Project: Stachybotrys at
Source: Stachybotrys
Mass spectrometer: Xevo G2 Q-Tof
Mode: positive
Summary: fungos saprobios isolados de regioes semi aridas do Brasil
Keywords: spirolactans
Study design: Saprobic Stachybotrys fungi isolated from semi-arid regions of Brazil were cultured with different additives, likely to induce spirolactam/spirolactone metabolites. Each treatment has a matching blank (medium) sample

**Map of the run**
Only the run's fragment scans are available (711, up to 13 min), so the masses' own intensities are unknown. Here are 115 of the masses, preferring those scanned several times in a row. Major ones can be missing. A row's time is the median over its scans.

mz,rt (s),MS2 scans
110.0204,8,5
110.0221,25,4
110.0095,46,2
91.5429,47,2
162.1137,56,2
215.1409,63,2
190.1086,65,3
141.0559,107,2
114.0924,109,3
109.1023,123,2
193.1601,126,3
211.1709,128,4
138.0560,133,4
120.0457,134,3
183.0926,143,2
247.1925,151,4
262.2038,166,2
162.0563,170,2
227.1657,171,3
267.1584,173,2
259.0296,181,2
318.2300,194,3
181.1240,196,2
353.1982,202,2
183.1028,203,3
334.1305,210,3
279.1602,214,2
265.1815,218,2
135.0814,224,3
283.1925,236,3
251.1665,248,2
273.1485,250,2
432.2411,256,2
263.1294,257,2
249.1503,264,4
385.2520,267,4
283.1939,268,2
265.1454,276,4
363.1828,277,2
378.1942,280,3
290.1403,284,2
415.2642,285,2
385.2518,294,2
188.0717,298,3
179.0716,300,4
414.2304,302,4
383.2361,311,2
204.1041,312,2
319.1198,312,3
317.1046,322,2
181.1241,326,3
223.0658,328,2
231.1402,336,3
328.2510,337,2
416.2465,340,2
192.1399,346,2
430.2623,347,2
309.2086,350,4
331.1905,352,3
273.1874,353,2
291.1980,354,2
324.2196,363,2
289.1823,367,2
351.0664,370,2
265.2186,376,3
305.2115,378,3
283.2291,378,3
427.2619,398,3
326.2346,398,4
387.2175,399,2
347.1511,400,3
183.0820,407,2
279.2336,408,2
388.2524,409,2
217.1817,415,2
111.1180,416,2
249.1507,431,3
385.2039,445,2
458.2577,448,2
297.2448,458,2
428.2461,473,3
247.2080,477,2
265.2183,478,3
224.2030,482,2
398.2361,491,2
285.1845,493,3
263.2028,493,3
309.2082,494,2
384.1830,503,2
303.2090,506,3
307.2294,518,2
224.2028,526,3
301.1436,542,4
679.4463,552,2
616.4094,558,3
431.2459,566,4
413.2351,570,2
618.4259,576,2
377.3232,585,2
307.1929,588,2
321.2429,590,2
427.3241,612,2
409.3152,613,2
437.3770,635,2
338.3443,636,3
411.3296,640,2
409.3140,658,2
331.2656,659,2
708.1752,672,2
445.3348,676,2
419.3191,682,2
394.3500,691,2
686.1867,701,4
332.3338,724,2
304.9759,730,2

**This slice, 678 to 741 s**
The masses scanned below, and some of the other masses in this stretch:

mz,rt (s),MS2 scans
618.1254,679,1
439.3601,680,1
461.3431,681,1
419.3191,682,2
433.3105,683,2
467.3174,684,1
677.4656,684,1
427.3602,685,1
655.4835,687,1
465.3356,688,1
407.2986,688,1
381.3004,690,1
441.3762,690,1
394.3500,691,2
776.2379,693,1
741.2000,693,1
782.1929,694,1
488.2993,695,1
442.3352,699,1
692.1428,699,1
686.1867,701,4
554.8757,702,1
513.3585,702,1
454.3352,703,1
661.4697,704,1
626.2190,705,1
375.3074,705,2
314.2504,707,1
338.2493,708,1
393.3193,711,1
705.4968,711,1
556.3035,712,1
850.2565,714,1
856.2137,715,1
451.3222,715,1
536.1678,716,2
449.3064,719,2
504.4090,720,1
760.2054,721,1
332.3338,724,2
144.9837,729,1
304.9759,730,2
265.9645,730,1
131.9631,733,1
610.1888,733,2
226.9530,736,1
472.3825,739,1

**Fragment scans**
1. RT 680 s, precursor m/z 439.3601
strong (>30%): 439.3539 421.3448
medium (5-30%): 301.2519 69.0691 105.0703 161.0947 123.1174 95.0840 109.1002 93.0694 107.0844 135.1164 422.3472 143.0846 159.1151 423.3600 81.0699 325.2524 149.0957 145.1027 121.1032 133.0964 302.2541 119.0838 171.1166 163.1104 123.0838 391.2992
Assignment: Ion formula C30H47O2+; adduct and structure open.
Assigned peaks: 69.0691: C5H9+ | 81.0699: C6H9+ | 93.0694: C7H9+ | 105.0703: C8H9+ | 107.0844: C8H11+ | 109.1002: C8H13+ | 123.1174: C9H15+ | 135.1164: C10H15+ | 143.0846: C11H11+ | 149.0957: C10H13O+ | 161.0947: C11H13O+ | 163.1104: C11H15O+ | 171.1166: C13H15+ | 301.2519: C21H33O+ | 325.2524: C23H33O+ | 391.2992: C28H39O+ | 421.3448: C30H45O+ loss of H2O | 439.3539: C30H47O2+ precursor

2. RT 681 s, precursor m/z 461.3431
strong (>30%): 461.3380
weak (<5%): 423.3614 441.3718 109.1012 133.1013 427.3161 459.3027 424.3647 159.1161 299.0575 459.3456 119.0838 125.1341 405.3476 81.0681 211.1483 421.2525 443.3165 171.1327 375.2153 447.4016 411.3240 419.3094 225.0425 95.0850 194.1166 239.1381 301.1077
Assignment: Ion formula C30H46NaO2+; adduct and structure open. This ion alone may not settle the call.

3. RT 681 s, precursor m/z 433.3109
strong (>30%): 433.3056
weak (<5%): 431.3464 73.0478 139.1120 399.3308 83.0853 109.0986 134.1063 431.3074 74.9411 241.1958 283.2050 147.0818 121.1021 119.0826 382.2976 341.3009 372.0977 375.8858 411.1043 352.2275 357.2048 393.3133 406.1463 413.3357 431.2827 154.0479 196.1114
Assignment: Ion formula probably C28H42NaO2+. This ion alone may not settle the call.

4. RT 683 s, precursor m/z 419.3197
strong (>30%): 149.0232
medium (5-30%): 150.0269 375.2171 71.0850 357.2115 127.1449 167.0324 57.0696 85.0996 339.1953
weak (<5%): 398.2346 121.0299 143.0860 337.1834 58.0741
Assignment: C26H43O4+; most likely C26H42O4 as [M+H]+. No structure assigned. Class: Benzene and substituted derivatives.
Assigned peaks: 57.0696: C4H9+ | 71.0850: C5H11+ | 149.0232: C8H5O3+ | 167.0324: C8H7O4+
Candidates for C26H42O4 [M+H]+, with the chance of each: Diisononyl phthalate, CC(C)CCCCCCOC(=O)c1ccccc1C(=O)OCCCCCCC(C)C (0.10) | bis(4,6-dimethylheptyl) benzene-1,2-dicarboxylate, CC(C)CC(C)CCCOC(=O)c1ccccc1C(=O)OCCCC(C)CC(C)C (0.08) | 2-(15-methylheptadecoxycarbonyl)benzoic acid, CCC(C)CCCCCCCCCCCCCCOC(=O)c1ccccc1C(=O)O (0.07) | bis(5-ethylheptyl) benzene-1,2-dicarboxylate, CCC(CC)CCCCOC(=O)c1ccccc1C(=O)OCCCCC(CC)CC (0.06) | bis(4,5-dimethylheptyl) benzene-1,2-dicarboxylate, CCC(C)C(C)CCCOC(=O)c1ccccc1C(=O)OCCCC(C)C(C)CC (0.04) | not listed (0.65)

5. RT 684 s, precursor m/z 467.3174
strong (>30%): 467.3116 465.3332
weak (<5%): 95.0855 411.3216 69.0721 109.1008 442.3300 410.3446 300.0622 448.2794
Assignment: Ion formula C28H44NaO4+; adduct and structure open. This ion alone may not settle the call.

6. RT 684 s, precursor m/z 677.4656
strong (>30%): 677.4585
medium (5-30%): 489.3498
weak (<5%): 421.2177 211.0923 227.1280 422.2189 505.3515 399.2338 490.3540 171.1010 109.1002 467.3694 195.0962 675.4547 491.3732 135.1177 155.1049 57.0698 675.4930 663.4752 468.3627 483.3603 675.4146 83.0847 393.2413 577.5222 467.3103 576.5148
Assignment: Ion formula C37H66NaO9+; adduct and structure open. Class: Glycerolipids. A better scan would help confirm this.
Assigned peaks: 57.0698: C4H9+ | 83.0847: C6H11+ | 109.1002: C8H13+ | 155.1049: C7H16NaO2+ | 171.1010: C9H15O3+ | 211.0923: C9H16NaO4+ | 227.1280: C12H19O4+ | 399.2338: C19H36NaO7+ | 421.2177: C21H34NaO7+ | 491.3732: C30H51O5+ | 677.4585: C37H66NaO9+ precursor

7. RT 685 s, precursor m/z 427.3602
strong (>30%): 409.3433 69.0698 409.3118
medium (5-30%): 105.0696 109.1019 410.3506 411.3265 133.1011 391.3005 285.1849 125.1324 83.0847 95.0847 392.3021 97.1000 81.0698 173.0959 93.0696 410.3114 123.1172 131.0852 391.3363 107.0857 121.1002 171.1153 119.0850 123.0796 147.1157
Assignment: C29H47O2+; most likely C29H46O2 as [M+H]+. No structure assigned.
Assigned peaks: 69.0698: C5H9+ | 81.0698: C6H9+ | 83.0847: C6H11+ | 93.0696: C7H9+ | 95.0847: C7H11+ | 97.1000: C7H13+ | 105.0696: C8H9+ | 107.0857: C8H11+ | 109.1019: C8H13+ | 119.0850: C9H11+ | 121.1002: C9H13+ | 123.0796: C8H11O+ | 123.1172: C9H15+ | 125.1324: C9H17+ | 131.0852: C10H11+ | 133.1011: C10H13+ | 147.1157: C11H15+ | 171.1153: C13H15+ | 173.0959: C12H13O+ | 285.1849: C19H25O2+ | 391.3363: C29H43+ loss of 2 H2O | 409.3433: C29H45O+ loss of H2O | 410.3506: C29H46O+• | 411.3265: C28H43O2+ loss of CH4

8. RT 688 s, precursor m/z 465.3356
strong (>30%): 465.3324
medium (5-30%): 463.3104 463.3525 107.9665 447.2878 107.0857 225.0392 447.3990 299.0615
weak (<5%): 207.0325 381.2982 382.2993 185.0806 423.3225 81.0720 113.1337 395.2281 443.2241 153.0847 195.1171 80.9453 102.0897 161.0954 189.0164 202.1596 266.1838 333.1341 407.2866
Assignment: Low-mass fragments fit 107.0857 C8H11+.

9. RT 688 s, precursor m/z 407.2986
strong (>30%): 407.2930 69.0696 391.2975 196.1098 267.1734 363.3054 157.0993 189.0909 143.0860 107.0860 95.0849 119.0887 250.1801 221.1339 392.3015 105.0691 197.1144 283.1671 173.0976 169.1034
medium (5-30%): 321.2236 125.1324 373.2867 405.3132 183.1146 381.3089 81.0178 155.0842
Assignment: Ranked ion formulas (unconfirmed): C20H43N2O4S+, score 0.17. Neutral losses: CO2 to 363.3054. Low-mass fragments fit 143.0860 C11H11+, 125.1324 C9H17+, 107.0860 C8H11+, 105.0691 C8H9+, 95.0849 C7H11+, 69.0696 C5H9+.

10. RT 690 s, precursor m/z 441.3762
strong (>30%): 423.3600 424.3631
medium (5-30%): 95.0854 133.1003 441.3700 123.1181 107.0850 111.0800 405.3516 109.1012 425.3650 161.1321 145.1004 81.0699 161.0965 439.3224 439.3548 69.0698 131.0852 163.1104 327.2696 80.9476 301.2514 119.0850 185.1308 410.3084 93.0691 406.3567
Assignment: C30H49O2+; most likely C30H48O2 as [M+H]+. No structure assigned.
Assigned peaks: 69.0698: C5H9+ | 81.0699: C6H9+ | 93.0691: C7H9+ | 95.0854: C7H11+ | 107.0850: C8H11+ | 109.1012: C8H13+ | 111.0800: C7H11O+ | 119.0850: C9H11+ | 131.0852: C10H11+ | 133.1003: C10H13+ | 145.1004: C11H13+ | 161.0965: C11H13O+ | 161.1321: C12H17+ | 163.1104: C11H15O+ | 185.1308: C14H17+ | 301.2514: C21H33O+ | 327.2696: C23H35O+ | 405.3516: C30H45+ loss of 2 H2O | 423.3600: C30H47O+ loss of H2O | 441.3700: C30H49O2+ precursor

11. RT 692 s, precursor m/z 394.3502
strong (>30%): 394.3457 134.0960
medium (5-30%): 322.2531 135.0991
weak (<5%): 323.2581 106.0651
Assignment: [M+H]+ of C28H43N, probably DODPA, CC(C)(C)CC(C)(C)c1ccc(Nc2ccc(C(C)(C)CC(C)(C)C)cc2)cc1. Class: Benzene and substituted derivatives.
Assigned peaks: 106.0651: C7H8N+ | 134.0960: C9H12N+ | 322.2531: C23H32N+ loss of C5H12 | 394.3457: C28H44N+ precursor
Candidates for C28H43N [M+H]+, with the chance of each: DODPA, CC(C)(C)CC(C)(C)c1ccc(Nc2ccc(C(C)(C)CC(C)(C)C)cc2)cc1 (0.70) | CCCCCC(C)(C)c1ccc(Nc2ccc(C(C)(C)CCCCC)cc2)cc1 (0.12) | CCC(C)(C)C(C)(C)c1ccc(Nc2ccc(C(C)(C)C(C)(C)CC)cc2)cc1 (0.04) | not listed (0.14)

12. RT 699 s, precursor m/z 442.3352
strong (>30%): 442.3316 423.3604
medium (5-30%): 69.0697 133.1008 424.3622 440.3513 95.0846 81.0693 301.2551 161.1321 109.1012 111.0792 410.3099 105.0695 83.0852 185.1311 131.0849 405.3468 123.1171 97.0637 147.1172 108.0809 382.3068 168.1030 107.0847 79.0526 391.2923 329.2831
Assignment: Low-mass fragments fit 161.1321 C12H17+, 147.1172 C11H15+, 133.1008 C10H13+, 131.0849 C10H11+, 123.1171 C9H15+, 109.1012 C8H13+, 108.0809 C7H10N+, 107.0847 C8H11+, 105.0695 C8H9+, 83.0852 C6H11+, 81.0693 C6H9+, 69.0697 C5H9+.

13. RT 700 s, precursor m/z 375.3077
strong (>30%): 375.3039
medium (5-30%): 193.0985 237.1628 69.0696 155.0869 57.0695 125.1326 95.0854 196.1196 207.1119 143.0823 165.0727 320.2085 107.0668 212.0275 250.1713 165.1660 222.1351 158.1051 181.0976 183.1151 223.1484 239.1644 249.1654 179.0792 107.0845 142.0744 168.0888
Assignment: Ion formula probably C28H39+. A better scan would help confirm this.

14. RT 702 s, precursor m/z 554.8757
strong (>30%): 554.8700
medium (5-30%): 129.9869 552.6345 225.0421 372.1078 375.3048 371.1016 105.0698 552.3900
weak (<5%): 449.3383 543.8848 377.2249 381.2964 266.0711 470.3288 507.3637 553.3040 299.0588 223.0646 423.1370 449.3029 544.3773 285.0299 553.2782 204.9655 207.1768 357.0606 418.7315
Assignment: Low-mass fragments fit 105.0698 C8H9+.

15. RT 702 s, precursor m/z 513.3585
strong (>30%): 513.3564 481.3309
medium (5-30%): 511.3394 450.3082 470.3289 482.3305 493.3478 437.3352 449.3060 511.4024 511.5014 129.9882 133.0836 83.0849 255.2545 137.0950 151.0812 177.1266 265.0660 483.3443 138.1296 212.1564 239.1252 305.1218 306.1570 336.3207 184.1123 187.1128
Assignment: Neutral losses: HF to 493.3478, CH2O to 483.3443. Low-mass fragments fit 83.0849 C6H11+.

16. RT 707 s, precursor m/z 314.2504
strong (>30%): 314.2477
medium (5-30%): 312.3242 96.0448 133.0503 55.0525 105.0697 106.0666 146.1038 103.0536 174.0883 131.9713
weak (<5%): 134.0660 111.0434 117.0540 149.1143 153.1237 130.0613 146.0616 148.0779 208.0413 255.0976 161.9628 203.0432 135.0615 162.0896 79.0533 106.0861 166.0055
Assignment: Low-mass fragments fit 106.0861 C4H12NO2+, 105.0697 C8H9+, 103.0536 C8H7+, 96.0448 C5H6NO+.

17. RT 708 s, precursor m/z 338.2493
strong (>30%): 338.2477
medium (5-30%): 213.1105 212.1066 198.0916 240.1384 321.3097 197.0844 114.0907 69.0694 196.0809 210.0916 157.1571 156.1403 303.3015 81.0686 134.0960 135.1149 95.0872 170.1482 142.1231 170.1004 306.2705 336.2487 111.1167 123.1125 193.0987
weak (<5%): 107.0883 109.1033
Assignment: Low-mass fragments fit 142.1231 C8H16NO+, 134.0960 C9H12N+, 111.1167 C8H15+, 69.0694 C5H9+.

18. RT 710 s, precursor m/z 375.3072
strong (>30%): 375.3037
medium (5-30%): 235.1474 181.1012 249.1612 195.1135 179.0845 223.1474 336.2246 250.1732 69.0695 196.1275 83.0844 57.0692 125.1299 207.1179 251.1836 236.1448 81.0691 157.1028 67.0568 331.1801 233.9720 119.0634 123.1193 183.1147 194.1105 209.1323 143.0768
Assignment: Ion formula probably C28H39+. A better scan would help confirm this.

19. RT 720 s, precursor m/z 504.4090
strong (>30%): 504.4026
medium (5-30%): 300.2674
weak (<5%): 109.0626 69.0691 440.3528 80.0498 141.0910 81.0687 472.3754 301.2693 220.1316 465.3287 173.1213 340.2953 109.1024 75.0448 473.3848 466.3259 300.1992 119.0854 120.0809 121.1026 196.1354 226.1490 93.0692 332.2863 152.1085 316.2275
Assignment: Neutral losses: CH4O to 472.3754. Low-mass fragments fit 120.0809 C8H10N+, 119.0854 C9H11+, 93.0692 C7H9+, 80.0498 C5H6N+, 75.0448 C3H7O2+, 69.0691 C5H9+.

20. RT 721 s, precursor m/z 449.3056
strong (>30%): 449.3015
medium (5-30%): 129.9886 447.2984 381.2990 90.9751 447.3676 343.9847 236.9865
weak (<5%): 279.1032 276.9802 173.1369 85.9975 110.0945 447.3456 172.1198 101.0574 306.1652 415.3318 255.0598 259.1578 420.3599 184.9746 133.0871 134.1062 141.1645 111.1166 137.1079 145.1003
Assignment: Low-mass fragments fit 145.1003 C11H13+, 141.1645 C10H21+, 137.1079 C8H13N2+, 111.1166 C8H15+.

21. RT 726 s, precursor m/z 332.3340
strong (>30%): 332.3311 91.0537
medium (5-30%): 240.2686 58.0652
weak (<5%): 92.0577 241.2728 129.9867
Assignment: Benzyl-dimethyl-tetradecylammonium, CCCCCCCCCCCCCC[N+](C)(C)Cc1ccccc1 or a close isomer (C23H42N, [M]+). Class: Benzene and substituted derivatives.
Assigned peaks: 58.0652: C3H8N+ | 91.0537: C7H7+ | 240.2686: C16H34N+ loss of C7H8 | 332.3311: C23H42N+ precursor

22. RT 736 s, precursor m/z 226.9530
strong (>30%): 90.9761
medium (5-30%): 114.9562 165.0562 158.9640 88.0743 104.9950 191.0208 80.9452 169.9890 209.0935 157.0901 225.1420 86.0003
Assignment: Likely salt cluster ion.

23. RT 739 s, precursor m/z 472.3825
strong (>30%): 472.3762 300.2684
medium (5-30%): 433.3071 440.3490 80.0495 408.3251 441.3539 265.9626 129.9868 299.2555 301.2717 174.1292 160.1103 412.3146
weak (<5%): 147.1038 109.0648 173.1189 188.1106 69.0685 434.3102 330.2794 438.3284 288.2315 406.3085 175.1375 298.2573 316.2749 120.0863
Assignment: Ion formula probably C30H50NO3+.
Assigned peaks: 80.0495: C5H6N+ | 109.0648: C7H9O+ | 147.1038: C10H13N+• | 173.1189: C12H15N+• | 288.2315: C19H30NO+ | 299.2555: C18H35O3+ | 300.2684: C21H34N+ | 330.2794: C22H36NO+ | 406.3085: C28H40NO+ | 408.3251: C28H42NO+ | 440.3490: C29H46NO2+ loss of CH4O | 472.3762: C30H50NO3+ precursor

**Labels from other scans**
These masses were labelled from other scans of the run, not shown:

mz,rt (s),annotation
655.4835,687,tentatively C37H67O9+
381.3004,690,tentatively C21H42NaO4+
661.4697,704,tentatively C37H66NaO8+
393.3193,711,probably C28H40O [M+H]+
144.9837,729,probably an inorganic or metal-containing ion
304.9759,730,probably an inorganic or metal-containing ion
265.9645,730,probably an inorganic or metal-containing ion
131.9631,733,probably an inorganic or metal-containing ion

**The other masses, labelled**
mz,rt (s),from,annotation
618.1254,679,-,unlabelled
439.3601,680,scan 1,C30H47O2+
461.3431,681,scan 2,probably C30H46NaO2+
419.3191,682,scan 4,probably C26H42O4 [M+H]+
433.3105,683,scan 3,tentatively C28H42NaO2+
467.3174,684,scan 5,probably C28H44NaO4+
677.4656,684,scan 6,probably C37H66NaO9+
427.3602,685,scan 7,probably C29H46O2 [M+H]+
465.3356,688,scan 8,unlabelled
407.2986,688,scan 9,unlabelled
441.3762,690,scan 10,probably C30H48O2 [M+H]+
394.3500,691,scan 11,"likely DODPA, C28H43N [M+H]+, usually a lab contaminant"
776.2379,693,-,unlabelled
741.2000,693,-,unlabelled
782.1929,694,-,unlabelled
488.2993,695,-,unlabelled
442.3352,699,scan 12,unlabelled
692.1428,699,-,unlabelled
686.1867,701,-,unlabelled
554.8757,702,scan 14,unlabelled
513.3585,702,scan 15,unlabelled
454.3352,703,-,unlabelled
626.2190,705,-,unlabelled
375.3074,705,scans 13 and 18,tentatively C28H39+
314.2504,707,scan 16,unlabelled
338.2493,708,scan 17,unlabelled
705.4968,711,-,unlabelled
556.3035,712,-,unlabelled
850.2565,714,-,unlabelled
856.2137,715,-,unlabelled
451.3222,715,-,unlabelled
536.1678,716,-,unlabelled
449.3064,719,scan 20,unlabelled
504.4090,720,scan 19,unlabelled
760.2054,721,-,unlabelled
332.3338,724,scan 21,"Benzyl-dimethyl-tetradecylammonium or an isomer, C23H42N [M]+, usually a lab contaminant"
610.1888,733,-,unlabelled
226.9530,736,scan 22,probably a salt cluster ion
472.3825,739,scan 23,tentatively C30H50NO3+